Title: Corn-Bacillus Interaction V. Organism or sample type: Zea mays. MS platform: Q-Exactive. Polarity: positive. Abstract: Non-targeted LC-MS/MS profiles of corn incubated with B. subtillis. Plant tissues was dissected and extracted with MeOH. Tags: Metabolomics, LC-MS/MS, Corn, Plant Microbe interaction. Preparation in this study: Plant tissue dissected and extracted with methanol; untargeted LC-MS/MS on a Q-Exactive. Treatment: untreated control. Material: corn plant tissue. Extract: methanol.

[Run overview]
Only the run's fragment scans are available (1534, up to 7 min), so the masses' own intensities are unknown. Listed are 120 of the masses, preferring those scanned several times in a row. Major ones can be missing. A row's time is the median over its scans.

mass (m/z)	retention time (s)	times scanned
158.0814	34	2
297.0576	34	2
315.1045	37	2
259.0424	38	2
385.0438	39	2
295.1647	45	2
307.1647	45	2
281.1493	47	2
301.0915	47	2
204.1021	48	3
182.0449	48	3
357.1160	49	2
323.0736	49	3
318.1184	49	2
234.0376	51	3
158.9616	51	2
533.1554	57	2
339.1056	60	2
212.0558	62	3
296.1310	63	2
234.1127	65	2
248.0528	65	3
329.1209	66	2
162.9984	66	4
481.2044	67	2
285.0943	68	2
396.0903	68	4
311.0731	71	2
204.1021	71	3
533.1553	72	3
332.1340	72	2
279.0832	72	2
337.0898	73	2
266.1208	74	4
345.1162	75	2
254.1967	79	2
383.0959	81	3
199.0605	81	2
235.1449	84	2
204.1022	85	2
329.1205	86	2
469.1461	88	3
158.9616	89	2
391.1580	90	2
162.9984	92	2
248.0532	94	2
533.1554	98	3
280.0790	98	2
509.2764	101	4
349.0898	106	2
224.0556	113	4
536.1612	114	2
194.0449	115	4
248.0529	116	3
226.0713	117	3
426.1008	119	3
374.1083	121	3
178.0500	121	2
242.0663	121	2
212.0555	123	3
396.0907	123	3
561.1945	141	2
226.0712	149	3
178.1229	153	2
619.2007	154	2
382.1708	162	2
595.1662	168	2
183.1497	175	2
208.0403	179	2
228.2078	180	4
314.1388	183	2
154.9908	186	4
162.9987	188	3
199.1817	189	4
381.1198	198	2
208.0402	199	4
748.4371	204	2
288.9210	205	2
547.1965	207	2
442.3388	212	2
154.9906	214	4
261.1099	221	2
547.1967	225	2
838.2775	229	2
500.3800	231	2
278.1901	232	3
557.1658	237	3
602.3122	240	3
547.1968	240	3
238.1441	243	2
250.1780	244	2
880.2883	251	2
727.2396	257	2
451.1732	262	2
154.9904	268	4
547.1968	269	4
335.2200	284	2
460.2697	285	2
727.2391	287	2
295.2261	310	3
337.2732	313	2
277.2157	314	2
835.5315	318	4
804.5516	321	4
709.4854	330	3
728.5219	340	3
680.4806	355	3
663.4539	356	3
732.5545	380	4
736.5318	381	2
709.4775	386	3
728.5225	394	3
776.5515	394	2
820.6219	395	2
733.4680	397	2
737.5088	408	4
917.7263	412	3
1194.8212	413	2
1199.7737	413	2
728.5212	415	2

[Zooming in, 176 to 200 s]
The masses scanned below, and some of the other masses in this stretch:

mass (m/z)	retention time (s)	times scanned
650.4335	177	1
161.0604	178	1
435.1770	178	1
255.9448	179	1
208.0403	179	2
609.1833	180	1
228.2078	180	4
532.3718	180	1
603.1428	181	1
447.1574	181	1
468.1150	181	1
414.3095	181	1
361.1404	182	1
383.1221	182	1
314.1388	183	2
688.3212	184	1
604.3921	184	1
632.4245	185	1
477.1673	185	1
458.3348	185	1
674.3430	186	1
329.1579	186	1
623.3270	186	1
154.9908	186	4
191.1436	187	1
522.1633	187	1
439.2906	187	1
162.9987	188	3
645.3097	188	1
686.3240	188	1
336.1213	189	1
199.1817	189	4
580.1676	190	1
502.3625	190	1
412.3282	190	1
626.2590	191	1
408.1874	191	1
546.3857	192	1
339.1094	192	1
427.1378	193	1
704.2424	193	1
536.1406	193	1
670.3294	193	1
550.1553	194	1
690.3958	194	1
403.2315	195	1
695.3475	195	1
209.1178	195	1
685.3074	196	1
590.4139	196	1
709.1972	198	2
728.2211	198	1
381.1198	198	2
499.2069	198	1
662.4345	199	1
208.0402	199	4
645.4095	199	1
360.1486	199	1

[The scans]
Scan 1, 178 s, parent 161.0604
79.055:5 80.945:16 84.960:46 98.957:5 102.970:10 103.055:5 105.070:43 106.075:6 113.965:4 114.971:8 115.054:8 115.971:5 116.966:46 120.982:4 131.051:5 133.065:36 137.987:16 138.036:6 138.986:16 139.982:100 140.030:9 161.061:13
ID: The ion is C10H9O2+. May be an in-source fragment. Much of the strong signal is not assigned to this ion.

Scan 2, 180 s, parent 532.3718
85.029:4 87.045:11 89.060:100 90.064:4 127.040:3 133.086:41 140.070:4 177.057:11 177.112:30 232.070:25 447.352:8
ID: Ion C24H54NO11+, likely [M+NH4]+ of C24H50O11; structure open. (p = 0.93). Class: Organooxygen compounds.
Fragment ions:
- m/z 85.029 C4H5O2+
- m/z 87.045 C4H7O2+
- m/z 89.060 C4H9O2+
- m/z 133.086 C6H13O3+
- m/z 177.112 C8H17O4+
Chance of each structure for C24H50O11 [M+NH4]+:
- 8% CC(CO)OCC(C)OCC(C)OCC(C)OCCOCCOCCOCCOCCOCCO (in silico)
- 8% CCCCOCCOCCOCCOCCOCCOCCOCCOCCOCCOCCO
- 4% CCC(C)OCCOCCOCCOCCOCCOCCOCCOCCOCCOCCO
- 80% not listed

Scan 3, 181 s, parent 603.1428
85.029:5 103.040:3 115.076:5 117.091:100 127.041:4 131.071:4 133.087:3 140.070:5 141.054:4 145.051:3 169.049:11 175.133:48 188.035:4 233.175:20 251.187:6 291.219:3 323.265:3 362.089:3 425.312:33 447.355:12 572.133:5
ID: Fragments with one fitting formula: 117.091 C6H13O2+, 85.029 C4H5O2+.

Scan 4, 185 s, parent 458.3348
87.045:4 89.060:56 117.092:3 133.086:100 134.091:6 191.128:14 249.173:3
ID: Ion C21H48NO9+, likely [M+NH4]+ of C21H44O9; structure open. (p = 0.94).
Fragment ions:
- m/z 87.045 C4H7O2+
- m/z 89.060 C4H9O2+
- m/z 133.086 C6H13O3+
- m/z 191.128 C9H19O4+
Chance of each structure for C21H44O9 [M+NH4]+:
- 9% CC(CO)OCC(C)OCC(C)OCC(C)OCC(C)OCCOCCOCCO (in silico)
- 4% CC(O)COC(C)COC(C)COC(C)COC(C)COCCOCCOCCO (in silico)
- 87% not listed

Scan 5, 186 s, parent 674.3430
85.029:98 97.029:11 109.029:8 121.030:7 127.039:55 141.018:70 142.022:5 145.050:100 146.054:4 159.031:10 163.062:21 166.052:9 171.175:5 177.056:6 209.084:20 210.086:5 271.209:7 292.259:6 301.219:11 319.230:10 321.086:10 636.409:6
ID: Best ion formula, uncertain: C32H52NO14+. (p = 0.87).
Fragment ions:
- m/z 85.029 C4H5O2+
- m/z 97.029 C5H5O2+
- m/z 109.029 C6H5O2+
- m/z 127.039 C6H7O3+
- m/z 141.018 C6H5O4+
- m/z 145.050 C6H9O4+
- m/z 163.062 C9H9NO2+•
- m/z 209.084 C14H11NO+•
- m/z 319.230 C23H29N+•

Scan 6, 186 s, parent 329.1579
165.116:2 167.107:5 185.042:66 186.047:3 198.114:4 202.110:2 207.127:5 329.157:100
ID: Ion C14H26NaO7+, likely [M+Na]+ of C14H26O7; structure open. (p = 0.90).
Fragment ions:
- m/z 167.107 C10H15O2+
- m/z 185.042 C6H10NaO5+
- m/z 329.157 C14H26NaO7+ precursor

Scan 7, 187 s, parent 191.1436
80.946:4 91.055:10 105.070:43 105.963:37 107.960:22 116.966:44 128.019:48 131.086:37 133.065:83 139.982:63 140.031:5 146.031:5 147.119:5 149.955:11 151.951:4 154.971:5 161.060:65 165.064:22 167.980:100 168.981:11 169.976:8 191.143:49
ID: Ion C13H19O+, likely [M+H]+ of C13H18O; structure open. Much of the strong signal is not assigned to this ion.

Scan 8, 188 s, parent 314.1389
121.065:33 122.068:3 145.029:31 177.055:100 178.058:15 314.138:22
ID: [M+H]+ of feruloyltyramine (C18H19NO4); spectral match. COc1cc(C=CC(=O)NCCc2ccc(O)cc2)ccc1O.
Fragment ions:
- m/z 121.065 C8H9O+
- m/z 145.029 C9H5O2+
- m/z 177.055 C10H9O3+ feruloyl acylium
- m/z 314.138 C18H20NO4+ precursor

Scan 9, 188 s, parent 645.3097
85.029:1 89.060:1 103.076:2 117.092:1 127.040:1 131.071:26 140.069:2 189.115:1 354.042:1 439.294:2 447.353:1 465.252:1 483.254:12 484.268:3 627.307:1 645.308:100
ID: Mass differences fit C6H10O5 to 483.254. Fragments with one fitting formula: 131.071 C6H11O3+.

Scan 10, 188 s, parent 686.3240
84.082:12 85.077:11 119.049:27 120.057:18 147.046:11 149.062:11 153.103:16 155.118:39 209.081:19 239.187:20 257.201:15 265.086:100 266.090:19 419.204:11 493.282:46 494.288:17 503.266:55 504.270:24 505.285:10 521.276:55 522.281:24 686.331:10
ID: Fragments with one fitting formula: 155.118 C8H15N2O+, 153.103 C8H13N2O+, 85.077 C4H9N2+.

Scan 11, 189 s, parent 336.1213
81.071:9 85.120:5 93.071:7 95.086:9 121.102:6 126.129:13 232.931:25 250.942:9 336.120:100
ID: The ion is C18H19NNaO4+. This ion alone may not settle the call.

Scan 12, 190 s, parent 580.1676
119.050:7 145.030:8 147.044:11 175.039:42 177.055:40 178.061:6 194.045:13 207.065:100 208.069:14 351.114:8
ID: Ion C26H30NO14+, likely [M+H]+ of C26H29NO14; structure open. (p = 0.70). Class: Cinnamic acids and derivatives. A better scan would help confirm this.
Fragment ions:
- m/z 147.044 C9H7O2+
- m/z 175.039 C10H7O3+
- m/z 177.055 C10H9O3+
- m/z 194.045 C9H8NO4+
- m/z 207.065 C11H11O4+

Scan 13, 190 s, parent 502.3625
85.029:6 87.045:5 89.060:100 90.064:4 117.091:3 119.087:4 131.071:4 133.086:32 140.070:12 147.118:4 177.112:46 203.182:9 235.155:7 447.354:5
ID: Ion C23H52NO10+, likely [M+NH4]+ of C23H48O10; structure open. (p = 0.89). Class: Organooxygen compounds.
Fragment ions:
- m/z 85.029 C4H5O2+
- m/z 87.045 C4H7O2+
- m/z 89.060 C4H9O2+
- m/z 131.071 C6H11O3+
- m/z 133.086 C6H13O3+
- m/z 177.112 C8H17O4+
- m/z 235.155 C11H23O5+
Chance of each structure for C23H48O10 [M+NH4]+:
- 9% CC(CO)OCC(C)OCC(C)OCC(C)OCC(C)OCCOCCOCCOCCO (in silico)
- 8% CC(O)COC(C)COC(C)COC(C)COC(C)COCCOCCOCCOCCO (in silico)
- 83% not listed

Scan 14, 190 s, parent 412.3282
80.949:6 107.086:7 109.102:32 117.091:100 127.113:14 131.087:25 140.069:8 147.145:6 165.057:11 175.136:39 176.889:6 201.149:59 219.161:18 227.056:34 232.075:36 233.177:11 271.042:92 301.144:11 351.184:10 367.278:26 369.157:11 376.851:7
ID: The ion is C20H46NO7+. A better scan would help confirm this.

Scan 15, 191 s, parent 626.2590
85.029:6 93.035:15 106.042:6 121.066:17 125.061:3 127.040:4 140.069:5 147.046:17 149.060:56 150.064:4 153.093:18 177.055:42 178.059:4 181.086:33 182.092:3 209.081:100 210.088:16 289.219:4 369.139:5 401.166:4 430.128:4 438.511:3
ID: Best ion formula, uncertain: C33H40NO11+. (p = 0.75).
Fragment ions:
- m/z 85.029 C4H5O2+
- m/z 93.035 C6H5O+
- m/z 149.060 C9H9O2+
- m/z 177.055 C10H9O3+
- m/z 181.086 C10H13O3+
- m/z 209.081 C11H13O4+
- m/z 210.088 C11H14O4+•
- m/z 369.139 C14H25O11+

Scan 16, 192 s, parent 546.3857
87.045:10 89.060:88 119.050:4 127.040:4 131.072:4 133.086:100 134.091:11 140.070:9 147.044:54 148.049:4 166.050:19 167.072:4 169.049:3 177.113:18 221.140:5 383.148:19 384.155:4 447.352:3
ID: Ion C25H56NO11+, likely [M+NH4]+ of C25H52O11; structure open. (p = 0.90). Class: Organooxygen compounds.
Fragment ions:
- m/z 87.045 C4H7O2+
- m/z 89.060 C4H9O2+
- m/z 133.086 C6H13O3+
- m/z 147.044 C9H7O2+
- m/z 166.050 C8H8NO3+
- m/z 177.113 C8H17O4+
Chance of each structure for C25H52O11 [M+NH4]+:
- 11% CC(CO)OCC(C)OCC(C)OCC(C)OCC(C)OCCOCCOCCOCCOCCO (in silico)
- 5% CC(O)COC(C)COC(C)COC(C)COC(C)COCCOCCOCCOCCOCCO (in silico)
- 84% not listed

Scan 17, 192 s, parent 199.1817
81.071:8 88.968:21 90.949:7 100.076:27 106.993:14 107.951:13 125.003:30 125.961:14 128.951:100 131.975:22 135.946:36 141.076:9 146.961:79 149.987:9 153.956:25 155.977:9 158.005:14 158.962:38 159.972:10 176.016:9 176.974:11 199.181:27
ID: Best ion formula, uncertain: C11H23N2O+. The call may need more than this one scan. Much of the strong signal is not assigned to this ion.

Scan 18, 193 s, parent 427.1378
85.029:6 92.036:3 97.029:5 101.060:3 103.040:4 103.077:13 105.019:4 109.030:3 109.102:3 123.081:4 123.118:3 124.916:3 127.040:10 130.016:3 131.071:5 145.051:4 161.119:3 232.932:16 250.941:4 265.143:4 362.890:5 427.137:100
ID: Fragments with one fitting formula: 131.071 C6H11O3+, 123.081 C8H11O+, 109.102 C8H13+, 103.040 C4H7O3+, 101.060 C5H9O2+, 97.029 C5H5O2+, 85.029 C4H5O2+.

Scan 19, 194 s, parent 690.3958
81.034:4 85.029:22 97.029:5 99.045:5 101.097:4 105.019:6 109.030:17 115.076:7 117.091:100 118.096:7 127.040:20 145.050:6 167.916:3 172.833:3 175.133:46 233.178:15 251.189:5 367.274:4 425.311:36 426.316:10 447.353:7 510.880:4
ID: Fragments with one fitting formula: 117.091 C6H13O2+, 115.076 C6H11O2+, 105.019 C3H5O4+, 85.029 C4H5O2+.

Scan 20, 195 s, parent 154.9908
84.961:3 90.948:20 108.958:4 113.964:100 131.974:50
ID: Reads as inorganic or metal-containing ion. (p = 0.80)

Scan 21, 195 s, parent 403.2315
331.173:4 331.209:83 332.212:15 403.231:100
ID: Ion C18H36NaO8+, likely [M+Na]+ of C18H36O8; structure open. (p = 0.96).
Fragment ions:
- m/z 331.173 C14H28NaO7+ loss of C4H8O
- m/z 331.209 C15H32NaO6+ loss of C3H4O2
- m/z 403.231 C18H36NaO8+ precursor
Chance of each structure for C18H36O8 [M+Na]+:
- 24% CCC(C)COCCOCCOCCOCCOCCOCCC(=O)O
- 23% CC(O)COC(C)COC(C)COC(C)COC(C)COCCC(=O)O
- 4% CCCCCOCCOCCOCCOCCOCCOCCC(=O)O
- 49% not listed

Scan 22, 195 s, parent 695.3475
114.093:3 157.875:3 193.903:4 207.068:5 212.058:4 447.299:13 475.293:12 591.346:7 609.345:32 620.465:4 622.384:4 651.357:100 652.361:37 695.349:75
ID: Mass differences fit CO2 to 651.357, C3H2O3 to 609.345.

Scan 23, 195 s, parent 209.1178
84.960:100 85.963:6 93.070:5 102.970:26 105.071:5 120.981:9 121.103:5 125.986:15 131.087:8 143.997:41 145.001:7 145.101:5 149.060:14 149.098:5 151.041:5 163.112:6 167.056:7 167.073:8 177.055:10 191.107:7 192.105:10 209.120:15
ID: The ion is C12H17O3+. A better scan would help confirm this. Much of the strong signal is not assigned to this ion.

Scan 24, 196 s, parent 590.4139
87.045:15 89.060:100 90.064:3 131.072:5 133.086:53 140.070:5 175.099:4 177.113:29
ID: Ion C27H60NO12+, likely [M+NH4]+ of C27H56O12; structure open. (p = 0.76).
Fragment ions:
- m/z 87.045 C4H7O2+
- m/z 89.060 C4H9O2+
- m/z 133.086 C6H13O3+
- m/z 177.113 C8H17O4+
Chance of each structure for C27H56O12 [M+NH4]+:
- 13% CC(CO)OCC(C)OCC(C)OCC(C)OCC(C)OCCOCCOCCOCCOCCOCCO (in silico)
- 7% CCC(C)COCCOCCOCCOCCOCCOCCOCCOCCOCCOCCOCCO
- 3% CCCCCOCCOCCOCCOCCOCCOCCOCCOCCOCCOCCOCCO
- 77% not listed

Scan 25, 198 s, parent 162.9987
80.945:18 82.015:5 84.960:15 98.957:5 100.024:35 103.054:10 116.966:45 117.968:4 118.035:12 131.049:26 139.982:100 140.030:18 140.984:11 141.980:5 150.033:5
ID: Reads as inorganic or metal-containing ion. (p = 0.80)

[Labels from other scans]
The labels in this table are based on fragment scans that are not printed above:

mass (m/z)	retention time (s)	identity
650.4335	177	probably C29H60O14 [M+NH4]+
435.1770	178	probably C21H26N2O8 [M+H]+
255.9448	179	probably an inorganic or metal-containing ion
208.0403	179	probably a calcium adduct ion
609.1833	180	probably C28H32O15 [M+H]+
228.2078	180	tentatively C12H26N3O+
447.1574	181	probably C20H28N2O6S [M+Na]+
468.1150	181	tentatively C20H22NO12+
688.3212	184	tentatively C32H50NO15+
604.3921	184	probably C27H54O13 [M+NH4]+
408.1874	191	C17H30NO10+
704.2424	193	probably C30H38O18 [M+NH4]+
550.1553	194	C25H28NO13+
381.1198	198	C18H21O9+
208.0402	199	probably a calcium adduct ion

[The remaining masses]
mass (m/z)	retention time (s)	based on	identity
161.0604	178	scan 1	probably C10H9O2+ (the spectrum may be mixed)
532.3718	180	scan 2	probably C24H50O11 [M+NH4]+
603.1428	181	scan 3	unassigned
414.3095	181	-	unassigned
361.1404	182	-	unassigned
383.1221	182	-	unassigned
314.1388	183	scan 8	putatively feruloyltyramine, C18H19NO4 [M+H]+
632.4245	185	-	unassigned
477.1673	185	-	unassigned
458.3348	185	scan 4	probably C21H44O9 [M+NH4]+
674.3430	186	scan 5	tentatively C32H52NO14+
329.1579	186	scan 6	probably C14H26O7 [M+Na]+
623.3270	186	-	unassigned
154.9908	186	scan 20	probably an inorganic or metal-containing ion
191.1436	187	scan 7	probably C13H18O [M+H]+ (the spectrum may be mixed)
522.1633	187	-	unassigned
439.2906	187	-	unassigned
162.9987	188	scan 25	probably an inorganic or metal-containing ion
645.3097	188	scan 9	unassigned
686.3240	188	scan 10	unassigned
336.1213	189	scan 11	probably C18H19NNaO4+
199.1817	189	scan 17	tentatively C11H23N2O+ (the spectrum may be mixed)
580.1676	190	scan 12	probably C26H29NO14 [M+H]+
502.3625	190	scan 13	probably C23H48O10 [M+NH4]+
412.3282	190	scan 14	probably C20H46NO7+
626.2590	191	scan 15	tentatively C33H40NO11+
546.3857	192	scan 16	probably C25H52O11 [M+NH4]+
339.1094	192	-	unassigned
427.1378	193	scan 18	unassigned
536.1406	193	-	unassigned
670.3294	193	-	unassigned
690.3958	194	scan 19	unassigned
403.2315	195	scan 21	probably C18H36O8 [M+Na]+
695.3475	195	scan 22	unassigned
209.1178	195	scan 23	probably C12H17O3+ (the spectrum may be mixed)
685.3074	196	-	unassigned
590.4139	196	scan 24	probably C27H56O12 [M+NH4]+
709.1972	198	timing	probably [M+Na]+ of the molecule that gives 704.2424 (C30H38O18)
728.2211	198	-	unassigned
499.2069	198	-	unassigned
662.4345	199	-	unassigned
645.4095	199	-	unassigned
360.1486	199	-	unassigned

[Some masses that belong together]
- At 193 s, 2 masses probably come from one molecule, C30H38O18: 704.2424 [M+NH4]+ and 709.1972 [M+Na]+.